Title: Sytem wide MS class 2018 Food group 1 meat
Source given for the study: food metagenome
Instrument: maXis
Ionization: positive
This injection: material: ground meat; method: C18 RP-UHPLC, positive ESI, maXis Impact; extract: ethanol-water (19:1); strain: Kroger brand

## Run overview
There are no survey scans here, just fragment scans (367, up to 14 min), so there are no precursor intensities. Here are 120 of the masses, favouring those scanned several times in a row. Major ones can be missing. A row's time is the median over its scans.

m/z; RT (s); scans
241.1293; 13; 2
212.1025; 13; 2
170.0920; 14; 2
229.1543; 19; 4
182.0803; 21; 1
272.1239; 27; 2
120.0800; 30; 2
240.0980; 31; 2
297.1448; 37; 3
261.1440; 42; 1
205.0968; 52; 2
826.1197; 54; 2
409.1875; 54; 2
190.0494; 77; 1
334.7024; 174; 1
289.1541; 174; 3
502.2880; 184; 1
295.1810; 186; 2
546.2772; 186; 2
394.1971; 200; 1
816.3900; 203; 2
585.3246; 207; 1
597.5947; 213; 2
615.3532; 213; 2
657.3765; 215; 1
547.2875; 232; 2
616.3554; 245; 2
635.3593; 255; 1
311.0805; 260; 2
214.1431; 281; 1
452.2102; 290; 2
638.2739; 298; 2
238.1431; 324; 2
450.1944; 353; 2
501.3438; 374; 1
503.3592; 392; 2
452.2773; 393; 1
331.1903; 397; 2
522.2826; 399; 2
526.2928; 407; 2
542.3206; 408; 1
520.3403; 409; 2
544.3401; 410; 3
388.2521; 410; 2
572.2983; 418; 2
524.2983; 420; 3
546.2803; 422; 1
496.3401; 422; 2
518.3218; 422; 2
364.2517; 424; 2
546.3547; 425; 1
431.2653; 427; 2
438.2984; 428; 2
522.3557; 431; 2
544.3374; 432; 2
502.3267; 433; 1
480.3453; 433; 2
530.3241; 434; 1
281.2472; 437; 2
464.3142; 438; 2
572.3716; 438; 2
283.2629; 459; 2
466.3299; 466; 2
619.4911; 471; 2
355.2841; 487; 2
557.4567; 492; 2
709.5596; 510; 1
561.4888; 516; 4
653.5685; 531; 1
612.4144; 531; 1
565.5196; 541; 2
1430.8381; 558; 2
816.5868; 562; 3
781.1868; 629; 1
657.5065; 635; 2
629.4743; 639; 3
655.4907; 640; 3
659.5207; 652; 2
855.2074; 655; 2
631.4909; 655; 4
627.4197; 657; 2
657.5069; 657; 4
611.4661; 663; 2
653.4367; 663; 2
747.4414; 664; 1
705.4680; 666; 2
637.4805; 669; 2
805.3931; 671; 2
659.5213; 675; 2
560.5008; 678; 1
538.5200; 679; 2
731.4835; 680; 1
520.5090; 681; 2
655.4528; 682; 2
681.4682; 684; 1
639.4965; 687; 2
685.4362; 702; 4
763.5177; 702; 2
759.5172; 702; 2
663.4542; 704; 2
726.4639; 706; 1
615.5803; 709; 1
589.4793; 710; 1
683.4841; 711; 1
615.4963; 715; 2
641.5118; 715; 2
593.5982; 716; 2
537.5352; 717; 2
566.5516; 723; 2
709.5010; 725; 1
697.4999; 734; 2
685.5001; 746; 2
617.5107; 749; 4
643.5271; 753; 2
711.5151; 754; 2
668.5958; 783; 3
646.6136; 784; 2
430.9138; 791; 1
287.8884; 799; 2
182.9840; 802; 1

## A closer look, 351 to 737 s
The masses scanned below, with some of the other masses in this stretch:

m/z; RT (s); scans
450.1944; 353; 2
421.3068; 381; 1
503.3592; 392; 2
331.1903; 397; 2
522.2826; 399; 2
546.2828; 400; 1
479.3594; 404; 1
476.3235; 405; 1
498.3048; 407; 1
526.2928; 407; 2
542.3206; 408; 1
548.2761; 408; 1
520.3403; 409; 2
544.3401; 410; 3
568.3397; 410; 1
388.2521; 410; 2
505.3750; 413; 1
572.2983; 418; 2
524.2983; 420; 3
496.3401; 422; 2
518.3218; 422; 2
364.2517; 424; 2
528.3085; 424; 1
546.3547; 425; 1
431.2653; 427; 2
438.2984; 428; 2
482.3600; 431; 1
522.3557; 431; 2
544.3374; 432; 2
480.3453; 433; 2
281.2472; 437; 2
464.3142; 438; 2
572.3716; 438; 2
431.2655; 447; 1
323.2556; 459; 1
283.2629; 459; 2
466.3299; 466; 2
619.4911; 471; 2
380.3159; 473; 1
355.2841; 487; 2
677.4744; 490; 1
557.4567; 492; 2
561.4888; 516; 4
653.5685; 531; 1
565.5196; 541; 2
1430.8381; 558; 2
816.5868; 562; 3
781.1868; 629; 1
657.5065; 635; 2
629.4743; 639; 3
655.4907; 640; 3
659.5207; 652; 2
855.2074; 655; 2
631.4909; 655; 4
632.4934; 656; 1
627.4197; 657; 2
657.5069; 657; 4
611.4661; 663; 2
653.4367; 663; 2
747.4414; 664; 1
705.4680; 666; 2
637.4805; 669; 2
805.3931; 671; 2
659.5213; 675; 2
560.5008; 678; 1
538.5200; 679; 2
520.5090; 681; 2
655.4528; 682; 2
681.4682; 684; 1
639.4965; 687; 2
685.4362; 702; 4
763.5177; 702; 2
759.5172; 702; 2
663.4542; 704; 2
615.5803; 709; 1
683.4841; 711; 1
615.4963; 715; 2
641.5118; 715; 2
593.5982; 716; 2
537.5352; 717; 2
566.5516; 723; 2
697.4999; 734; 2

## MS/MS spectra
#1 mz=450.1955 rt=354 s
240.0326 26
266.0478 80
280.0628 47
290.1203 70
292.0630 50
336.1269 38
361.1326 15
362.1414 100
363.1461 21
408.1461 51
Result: Tentative composition C23H32NO6S+.
Annotated peaks: m/z 240.0326 C10H10NO4S+; m/z 266.0478 C12H12NO4S+ (loss of C11H20O2); m/z 280.0628 C13H14NO4S+ (loss of C10H18O2); m/z 290.1203 C16H20NO2S+ (loss of C7H12O4); m/z 292.0630 C14H14NO4S+ (loss of C9H18O2); m/z 361.1326 C19H23NO4S+•; m/z 362.1414 C19H24NO4S+ (loss of C4H8O2); m/z 408.1461 C20H26NO6S+ (loss of C3H6)

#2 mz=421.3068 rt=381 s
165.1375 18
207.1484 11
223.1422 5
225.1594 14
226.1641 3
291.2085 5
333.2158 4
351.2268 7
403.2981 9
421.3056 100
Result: Tentative formulas, best first: C24H41N2O4+ 0.88. The first would be C24H40N2O4 as [M+H]+. Under C24H41N2O4+: peaks explained: 351.2268 C19H31N2O4+, 333.2158 C19H29N2O3+, 291.2085 C22H27+, 225.1594 C12H21N2O2+, 223.1422 C12H19N2O2+, 207.1484 C12H19N2O+, 165.1375 C10H17N2+.

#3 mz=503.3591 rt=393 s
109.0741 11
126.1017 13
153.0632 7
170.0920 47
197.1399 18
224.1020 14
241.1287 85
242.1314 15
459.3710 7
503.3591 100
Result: Likely formula C28H46N4O4 ([M+H]+, ion C28H47N4O4+).
Annotated peaks: m/z 126.1017 C6H12N3+; m/z 170.0920 C7H12N3O2+; m/z 224.1020 C10H14N3O3+; m/z 241.1287 C10H17N4O3+; m/z 503.3591 precursor
Chance of each structure for C28H46N4O4 [M+H]+: CCCCCC=CCC=CCCCCCCCC(=O)NCCC(=O)NC(Cc1cncn1C)C(=O)O (in silico) (22%); other (78%)

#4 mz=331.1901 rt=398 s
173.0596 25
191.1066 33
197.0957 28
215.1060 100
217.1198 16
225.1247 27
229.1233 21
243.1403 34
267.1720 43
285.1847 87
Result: [M+H]+ of carnosol (C20H26O4); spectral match. CC(C)c1cc2c(c(O)c1O)C13CCCC(C)(C)C1CC2OC3=O. Belongs to Lipids and lipid-like molecules / Prenol lipids.
Annotated peaks: m/z 173.0596 C11H9O2+ (loss of C9H18O2); m/z 191.1066 C12H15O2+ (loss of C8H12O2); m/z 197.0957 C14H13O+ (loss of C6H14O3); m/z 215.1060 C14H15O2+ (loss of C6H12O2); m/z 267.1720 C19H23O+ (loss of CH2O2 + H2O); m/z 285.1847 C19H25O2+ (loss of CH2O2)

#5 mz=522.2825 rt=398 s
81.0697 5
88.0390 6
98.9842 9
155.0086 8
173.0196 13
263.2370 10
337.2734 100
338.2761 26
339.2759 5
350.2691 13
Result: Probably LPS 18:2, C24H44NO9P, as [M+H]+.
Annotated peaks: m/z 81.0697 C6H9+; m/z 88.0390 C3H6NO2+; m/z 98.9842 H4O4P+; m/z 173.0196 C3H10O6P+; m/z 263.2370 C18H31O+; m/z 337.2734 C21H37O3+ (loss of C3H8NO6P); m/z 350.2691 C21H36NO3+ (loss of C3H9O6P)

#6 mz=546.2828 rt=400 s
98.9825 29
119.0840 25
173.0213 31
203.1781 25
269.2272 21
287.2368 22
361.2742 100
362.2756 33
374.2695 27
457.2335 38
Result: A weak lead: LPS 20:4, C26H44NO9P, [M+H]+.
Annotated peaks: m/z 119.0840 C9H11+; m/z 203.1781 C15H23+; m/z 287.2368 C20H31O+; m/z 457.2335 C23H38O7P+ (loss of C3H7NO2)

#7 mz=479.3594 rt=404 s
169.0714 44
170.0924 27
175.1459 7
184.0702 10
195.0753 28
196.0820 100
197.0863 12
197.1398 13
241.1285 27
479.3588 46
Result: Ion formula C26H47N4O4+; adduct and structure open. Class: Carboxylic acids and derivatives. A better scan would help confirm this.
Annotated peaks: m/z 169.0714 C6H9N4O2+; m/z 170.0924 C7H12N3O2+; m/z 184.0702 C7H10N3O3+; m/z 195.0753 C9H11N2O3+; m/z 241.1285 C10H17N4O3+; m/z 479.3588 precursor

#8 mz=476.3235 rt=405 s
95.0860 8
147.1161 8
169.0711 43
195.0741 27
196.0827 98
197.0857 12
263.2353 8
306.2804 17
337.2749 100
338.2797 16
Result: Small ions: 147.1161 C11H15+, 95.0860 C7H11+.

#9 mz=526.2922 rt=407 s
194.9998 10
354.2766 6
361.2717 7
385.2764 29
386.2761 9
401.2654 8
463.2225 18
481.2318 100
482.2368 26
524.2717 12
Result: Tentative composition C27H45NO7P+. Class: Glycerophospholipids.
Annotated peaks: m/z 361.2717 C23H37O3+ (loss of C4H8NO4P); m/z 463.2225 C25H36O6P+; m/z 481.2318 C25H38O7P+ (loss of C2H7N)

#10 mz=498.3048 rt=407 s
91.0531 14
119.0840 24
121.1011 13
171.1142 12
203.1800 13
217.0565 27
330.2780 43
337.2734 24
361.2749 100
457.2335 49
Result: Small ions: 121.1011 C9H13+, 119.0840 C9H11+, 91.0531 C7H7+.

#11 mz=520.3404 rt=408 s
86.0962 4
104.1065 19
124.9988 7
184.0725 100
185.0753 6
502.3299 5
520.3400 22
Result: LPC 18:2, C26H50NO7P, [M+H]+; lysophosphatidylcholine by its class-specific fragments. The chain is known only by its carbons and double bonds.
Annotated peaks: m/z 86.0962 C5H12N+; m/z 104.1065 C5H14NO+; m/z 124.9988 C2H6O4P+; m/z 184.0725 C5H15NO4P+; m/z 520.3400 precursor

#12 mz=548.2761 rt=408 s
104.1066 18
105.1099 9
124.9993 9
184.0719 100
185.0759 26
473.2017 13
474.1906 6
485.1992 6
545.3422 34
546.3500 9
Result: Tentative composition C27H44NNaO7P+. Class: Glycerophospholipids. A better scan would help confirm this.
Annotated peaks: m/z 104.1066 C5H14NO+; m/z 473.2017 C24H35NaO6P+ (loss of C3H9NO)

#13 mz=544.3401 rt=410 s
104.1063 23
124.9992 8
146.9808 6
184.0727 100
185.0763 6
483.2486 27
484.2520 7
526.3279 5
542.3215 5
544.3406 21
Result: Probably LPC 20:4, C28H50NO7P, as [M+H]+.
Annotated peaks: m/z 104.1063 C5H14NO+; m/z 124.9992 C2H6O4P+; m/z 184.0727 C5H15NO4P+; m/z 526.3279 C28H49NO6P+ (loss of H2O); m/z 544.3406 precursor

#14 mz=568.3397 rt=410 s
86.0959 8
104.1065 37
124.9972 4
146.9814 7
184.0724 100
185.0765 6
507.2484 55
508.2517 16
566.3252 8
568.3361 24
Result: Probably LPC 22:6, C30H50NO7P, as [M+H]+. A better scan would help confirm this.
Annotated peaks: m/z 86.0959 C5H12N+; m/z 104.1065 C5H14NO+; m/z 184.0724 C5H15NO4P+; m/z 568.3361 precursor

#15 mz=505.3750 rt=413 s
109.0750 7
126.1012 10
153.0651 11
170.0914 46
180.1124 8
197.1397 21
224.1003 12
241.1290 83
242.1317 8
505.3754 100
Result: Tentatively CCCCCCCCC=CCCCCCCCC(=O)NCCC(=O)NC(Cc1cncn1C)C(=O)O or a related isomer (C28H48N4O4, [M+H]+). Class: Carboxylic acids and derivatives.
Annotated peaks: m/z 109.0750 C6H9N2+; m/z 126.1012 C6H12N3+; m/z 153.0651 C7H9N2O2+; m/z 170.0914 C7H12N3O2+; m/z 180.1124 C9H14N3O+; m/z 241.1290 C10H17N4O3+; m/z 505.3754 precursor

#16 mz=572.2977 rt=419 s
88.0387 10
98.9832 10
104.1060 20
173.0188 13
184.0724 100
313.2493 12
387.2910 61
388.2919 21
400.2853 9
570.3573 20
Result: A weak lead: LPS 22:5, C28H46NO9P, [M+H]+.
Annotated peaks: m/z 88.0387 C3H6NO2+; m/z 98.9832 H4O4P+; m/z 104.1060 C5H14NO+; m/z 184.0724 C5H15NO4P+; m/z 313.2493 C22H33O+

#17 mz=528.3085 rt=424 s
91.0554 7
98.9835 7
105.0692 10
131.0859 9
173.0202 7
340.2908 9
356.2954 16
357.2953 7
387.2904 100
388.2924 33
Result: Tentative composition C27H47NO7P+. A better scan would help confirm this.

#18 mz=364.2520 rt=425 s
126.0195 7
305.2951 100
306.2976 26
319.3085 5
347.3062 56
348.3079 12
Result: Ion formula C18H38NO4S+; adduct and structure open. A better scan would help confirm this. Much of the strong signal is not assigned to this ion.

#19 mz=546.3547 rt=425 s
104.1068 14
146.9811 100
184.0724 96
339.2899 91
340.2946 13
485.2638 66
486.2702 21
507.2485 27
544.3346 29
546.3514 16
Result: Ion formula C28H53NO7P+; adduct and structure open.

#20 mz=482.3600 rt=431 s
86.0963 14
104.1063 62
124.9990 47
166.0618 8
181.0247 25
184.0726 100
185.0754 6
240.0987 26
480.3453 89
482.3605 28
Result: Probably LPC O-16:0, C24H52NO6P, as [M+H]+.
Annotated peaks: m/z 86.0963 C5H12N+; m/z 104.1063 C5H14NO+; m/z 124.9990 C2H6O4P+; m/z 166.0618 C5H13NO3P+; m/z 181.0247 C5H10O5P+; m/z 184.0726 C5H15NO4P+; m/z 240.0987 C8H19NO5P+; m/z 482.3605 precursor

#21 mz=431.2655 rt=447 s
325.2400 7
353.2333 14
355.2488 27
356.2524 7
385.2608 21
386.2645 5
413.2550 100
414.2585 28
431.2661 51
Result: Tentative composition C23H35N4O4+.
Annotated peaks: m/z 413.2550 C23H33N4O3+ (loss of H2O); m/z 431.2661 precursor

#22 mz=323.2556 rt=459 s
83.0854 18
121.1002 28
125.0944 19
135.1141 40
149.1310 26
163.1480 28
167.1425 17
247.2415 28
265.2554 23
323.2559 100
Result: Tentative composition C18H36NaO3+.
Annotated peaks: m/z 83.0854 C6H11+; m/z 121.1002 C9H13+; m/z 149.1310 C11H17+; m/z 163.1480 C12H19+; m/z 167.1425 C11H19O+; m/z 247.2415 C18H31+; m/z 323.2559 precursor
Chance of each structure for C18H36O3 [M+Na]+: 18-hydroxyoctadecanoic acid, O=C(O)CCCCCCCCCCCCCCCCCO (24%); 10(S)-Hydroxyoctadecanoic acid, CCCCCCCCC(O)CCCCCCCCC(=O)O (11%); 9-hydroxy-octadecanoate, CCCCCCCCCC(O)CCCCCCCC(=O)O (4%); 11-Hydroxystearic acid, CCCCCCCC(O)CCCCCCCCCC(=O)O (4%); other (57%)

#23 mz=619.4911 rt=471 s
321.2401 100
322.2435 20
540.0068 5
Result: Tentative composition C36H68NaO6+.

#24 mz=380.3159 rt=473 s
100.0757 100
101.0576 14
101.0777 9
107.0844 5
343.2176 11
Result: Probably FA 18:2 amide of valine, C23H41NO3, as [M+H]+.
Annotated peaks: m/z 100.0757 C5H10NO+; m/z 107.0844 C8H11+

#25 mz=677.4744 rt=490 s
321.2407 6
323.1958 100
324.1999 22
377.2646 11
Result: Tentative formulas, best first: C38H65N2O8+ 0.15.

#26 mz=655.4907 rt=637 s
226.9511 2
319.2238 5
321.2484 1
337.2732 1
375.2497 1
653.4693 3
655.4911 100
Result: Likely formula C39H68O6 ([M+Na]+, ion C39H68NaO6+).
Annotated peaks: m/z 337.2732 C21H37O3+; m/z 655.4911 precursor

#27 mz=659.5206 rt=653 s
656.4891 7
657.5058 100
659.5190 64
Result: Tentative composition C39H72NaO6+. A better scan would help confirm this.

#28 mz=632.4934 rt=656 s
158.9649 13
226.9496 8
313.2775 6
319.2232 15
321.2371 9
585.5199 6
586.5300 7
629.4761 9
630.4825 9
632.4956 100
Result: Ion formula C37H68NaO6+; adduct and structure open. The selected precursor is its M+1 isotope peak.

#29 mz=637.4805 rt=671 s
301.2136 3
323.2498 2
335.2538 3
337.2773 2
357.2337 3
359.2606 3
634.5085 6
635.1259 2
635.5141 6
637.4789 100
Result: Tentative composition C39H66NaO5+.

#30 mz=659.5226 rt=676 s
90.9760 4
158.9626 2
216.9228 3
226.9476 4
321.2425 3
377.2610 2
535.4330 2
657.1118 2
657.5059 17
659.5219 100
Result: Ion formula C39H72NaO6+; adduct and structure open. A better scan would help confirm this.

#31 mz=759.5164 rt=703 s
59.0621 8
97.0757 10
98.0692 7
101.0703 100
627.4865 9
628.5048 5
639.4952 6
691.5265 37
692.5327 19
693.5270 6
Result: Small ions: 101.0703 C4H9N2O+, 97.0757 C5H9N2+.

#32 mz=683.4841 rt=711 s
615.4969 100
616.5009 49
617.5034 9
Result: Tentative formulas, best first: C39H72O5PS+ 0.13.

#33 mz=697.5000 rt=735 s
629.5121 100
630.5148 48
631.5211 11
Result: Likely inorganic or metal-containing ion.

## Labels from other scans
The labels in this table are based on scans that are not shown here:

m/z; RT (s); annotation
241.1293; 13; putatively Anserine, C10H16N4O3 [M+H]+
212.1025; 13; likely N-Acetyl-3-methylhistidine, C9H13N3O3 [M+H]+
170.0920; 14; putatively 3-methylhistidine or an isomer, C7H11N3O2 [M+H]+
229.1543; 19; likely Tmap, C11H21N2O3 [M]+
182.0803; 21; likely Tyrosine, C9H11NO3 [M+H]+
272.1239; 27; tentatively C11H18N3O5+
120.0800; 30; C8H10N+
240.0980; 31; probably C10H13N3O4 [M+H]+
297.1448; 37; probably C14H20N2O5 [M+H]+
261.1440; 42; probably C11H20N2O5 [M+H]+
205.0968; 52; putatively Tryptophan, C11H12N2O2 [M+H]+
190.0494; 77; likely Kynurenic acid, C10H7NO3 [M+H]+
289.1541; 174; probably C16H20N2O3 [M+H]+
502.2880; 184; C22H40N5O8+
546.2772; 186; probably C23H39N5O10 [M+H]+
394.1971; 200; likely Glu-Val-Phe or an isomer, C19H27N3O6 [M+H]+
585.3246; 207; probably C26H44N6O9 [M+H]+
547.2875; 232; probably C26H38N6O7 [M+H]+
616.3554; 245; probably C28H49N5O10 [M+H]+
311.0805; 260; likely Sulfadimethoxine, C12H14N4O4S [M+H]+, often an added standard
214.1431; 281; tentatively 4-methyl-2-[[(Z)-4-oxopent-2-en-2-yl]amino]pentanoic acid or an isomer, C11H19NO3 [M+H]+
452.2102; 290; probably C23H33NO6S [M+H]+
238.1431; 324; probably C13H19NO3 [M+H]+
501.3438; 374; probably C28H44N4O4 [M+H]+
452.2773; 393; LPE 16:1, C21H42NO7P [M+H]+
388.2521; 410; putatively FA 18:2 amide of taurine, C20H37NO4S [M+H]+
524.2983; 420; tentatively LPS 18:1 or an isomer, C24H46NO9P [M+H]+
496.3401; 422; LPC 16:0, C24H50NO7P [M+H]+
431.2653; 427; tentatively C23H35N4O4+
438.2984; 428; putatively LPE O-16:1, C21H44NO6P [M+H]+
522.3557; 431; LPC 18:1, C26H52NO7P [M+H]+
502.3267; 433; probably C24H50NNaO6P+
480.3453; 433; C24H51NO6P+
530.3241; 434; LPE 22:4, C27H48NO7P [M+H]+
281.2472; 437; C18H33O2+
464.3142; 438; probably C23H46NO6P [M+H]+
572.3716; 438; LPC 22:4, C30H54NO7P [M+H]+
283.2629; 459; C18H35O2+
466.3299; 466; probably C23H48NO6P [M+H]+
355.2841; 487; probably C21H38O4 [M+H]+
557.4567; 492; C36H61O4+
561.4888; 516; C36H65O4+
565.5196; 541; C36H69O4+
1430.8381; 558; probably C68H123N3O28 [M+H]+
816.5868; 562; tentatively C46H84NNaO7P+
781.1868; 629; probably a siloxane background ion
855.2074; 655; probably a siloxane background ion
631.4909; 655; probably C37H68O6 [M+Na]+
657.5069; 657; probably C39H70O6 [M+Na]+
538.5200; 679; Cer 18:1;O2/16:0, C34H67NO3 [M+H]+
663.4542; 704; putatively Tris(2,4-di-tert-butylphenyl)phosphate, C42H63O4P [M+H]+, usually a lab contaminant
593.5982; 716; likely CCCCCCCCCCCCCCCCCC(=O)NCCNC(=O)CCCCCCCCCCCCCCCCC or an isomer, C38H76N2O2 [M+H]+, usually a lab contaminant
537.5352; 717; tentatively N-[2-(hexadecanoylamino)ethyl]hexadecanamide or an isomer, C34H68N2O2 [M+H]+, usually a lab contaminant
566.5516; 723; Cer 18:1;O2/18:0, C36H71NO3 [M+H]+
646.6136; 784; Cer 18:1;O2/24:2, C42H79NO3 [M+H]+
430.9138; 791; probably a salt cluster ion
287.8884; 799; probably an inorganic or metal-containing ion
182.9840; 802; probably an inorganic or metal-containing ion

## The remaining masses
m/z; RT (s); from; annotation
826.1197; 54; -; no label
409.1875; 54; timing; probably [2M+H]+ of the molecule that gives 205.0968 (putatively Tryptophan)
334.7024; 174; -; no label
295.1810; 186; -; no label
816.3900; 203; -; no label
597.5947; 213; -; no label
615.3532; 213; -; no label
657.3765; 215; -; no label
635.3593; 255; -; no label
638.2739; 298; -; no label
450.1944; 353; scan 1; tentatively C23H32NO6S+
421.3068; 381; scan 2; no label
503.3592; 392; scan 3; probably C28H46N4O4 [M+H]+
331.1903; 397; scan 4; putatively carnosol, C20H26O4 [M+H]+
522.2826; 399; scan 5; likely LPS 18:2, C24H44NO9P [M+H]+
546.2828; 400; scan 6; tentatively LPS 20:4, C26H44NO9P [M+H]+
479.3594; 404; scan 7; probably C26H47N4O4+
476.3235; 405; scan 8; no label
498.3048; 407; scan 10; no label
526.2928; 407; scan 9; tentatively C27H45NO7P+
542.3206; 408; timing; probably [M+Na]+ of the molecule that gives 520.3403 (LPC 18:2)
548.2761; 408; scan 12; tentatively C27H44NNaO7P+
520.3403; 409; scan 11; LPC 18:2, C26H50NO7P [M+H]+
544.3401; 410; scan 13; likely LPC 20:4, C28H50NO7P [M+H]+
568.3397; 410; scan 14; likely LPC 22:6, C30H50NO7P [M+H]+
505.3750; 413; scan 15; tentatively CCCCCCCCC=CCCCCCCCC(=O)NCCC(=O)NC(Cc1cncn1C)C(=O)O or an isomer, C28H48N4O4 [M+H]+
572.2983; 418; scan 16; tentatively LPS 22:5, C28H46NO9P [M+H]+
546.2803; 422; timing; probably [M+Na]+ of the molecule that gives 524.2983 (tentatively LPS 18:1 or an isomer)
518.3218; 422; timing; probably [M+Na]+ of the molecule that gives 496.3401 (LPC 16:0)
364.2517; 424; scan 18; probably C18H38NO4S+ (the spectrum may be mixed)
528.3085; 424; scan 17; tentatively C27H47NO7P+
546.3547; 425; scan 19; probably C28H53NO7P+
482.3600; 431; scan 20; likely LPC O-16:0, C24H52NO6P [M+H]+
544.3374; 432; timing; probably [M+Na]+ of the molecule that gives 522.3557 (LPC 18:1)
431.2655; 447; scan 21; tentatively C23H35N4O4+
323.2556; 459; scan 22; tentatively C18H36NaO3+
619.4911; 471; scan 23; tentatively C36H68NaO6+
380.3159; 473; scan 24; likely FA 18:2 amide of valine, C23H41NO3 [M+H]+
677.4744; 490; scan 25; no label
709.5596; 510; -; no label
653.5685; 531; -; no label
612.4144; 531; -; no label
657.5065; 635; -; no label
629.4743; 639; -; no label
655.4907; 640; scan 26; probably C39H68O6 [M+Na]+
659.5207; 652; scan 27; tentatively C39H72NaO6+
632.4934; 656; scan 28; perhaps an isotope peak of C37H68NaO6+
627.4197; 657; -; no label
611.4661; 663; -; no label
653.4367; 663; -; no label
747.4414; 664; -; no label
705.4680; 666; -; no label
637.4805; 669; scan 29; tentatively C39H66NaO5+
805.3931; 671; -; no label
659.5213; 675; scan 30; probably C39H72NaO6+
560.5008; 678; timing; probably [M+Na]+ of the molecule that gives 538.5200 (Cer 18:1;O2/16:0)
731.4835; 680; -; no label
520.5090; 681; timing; probably [M+H-H2O]+ of the molecule that gives 538.5200 (Cer 18:1;O2/16:0)
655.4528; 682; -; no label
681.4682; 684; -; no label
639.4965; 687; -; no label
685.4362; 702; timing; probably [M+Na]+ of the molecule that gives 663.4542 (putatively Tris(2,4-di-tert-butylphenyl)phosphate), usually a lab contaminant
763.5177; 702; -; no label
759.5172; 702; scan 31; no label
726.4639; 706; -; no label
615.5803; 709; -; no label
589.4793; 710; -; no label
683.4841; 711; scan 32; no label
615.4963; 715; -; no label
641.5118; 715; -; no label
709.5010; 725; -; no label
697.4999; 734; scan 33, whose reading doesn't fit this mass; no label
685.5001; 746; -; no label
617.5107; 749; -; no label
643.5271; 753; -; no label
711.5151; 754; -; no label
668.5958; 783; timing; probably [M+Na]+ of the molecule that gives 646.6136 (Cer 18:1;O2/24:2)

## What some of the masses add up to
- At 52 s, 2 masses probably come from one molecule, putatively Tryptophan (C11H12N2O2): 205.0968 [M+H]+ and 409.1875 [2M+H]+.
- At 409 s, 2 masses probably come from one molecule, LPC 18:2 (C26H50NO7P): 520.3403 [M+H]+ and 542.3206 [M+Na]+.
- At 420 s, 2 masses probably come from one molecule, tentatively LPS 18:1 or an isomer (C24H46NO9P): 524.2983 [M+H]+ and 546.2803 [M+Na]+.
- At 422 s, 2 masses probably come from one molecule, LPC 16:0 (C24H50NO7P): 496.3401 [M+H]+ and 518.3218 [M+Na]+.
- At 431 s, 2 masses probably come from one molecule, LPC 18:1 (C26H52NO7P): 522.3557 [M+H]+ and 544.3374 [M+Na]+.
- At 679 s, 3 masses probably come from one molecule, Cer 18:1;O2/16:0 (C34H67NO3): 538.5200 [M+H]+, 560.5008 [M+Na]+ and 520.5090 [M+H-H2O]+.
- At 704 s, 2 masses probably come from one molecule, putatively Tris(2,4-di-tert-butylphenyl)phosphate (C42H63O4P), usually a lab contaminant: 663.4542 [M+H]+ and 685.4362 [M+Na]+.
- At 784 s, 2 masses probably come from one molecule, Cer 18:1;O2/24:2 (C42H79NO3): 646.6136 [M+H]+ and 668.5958 [M+Na]+.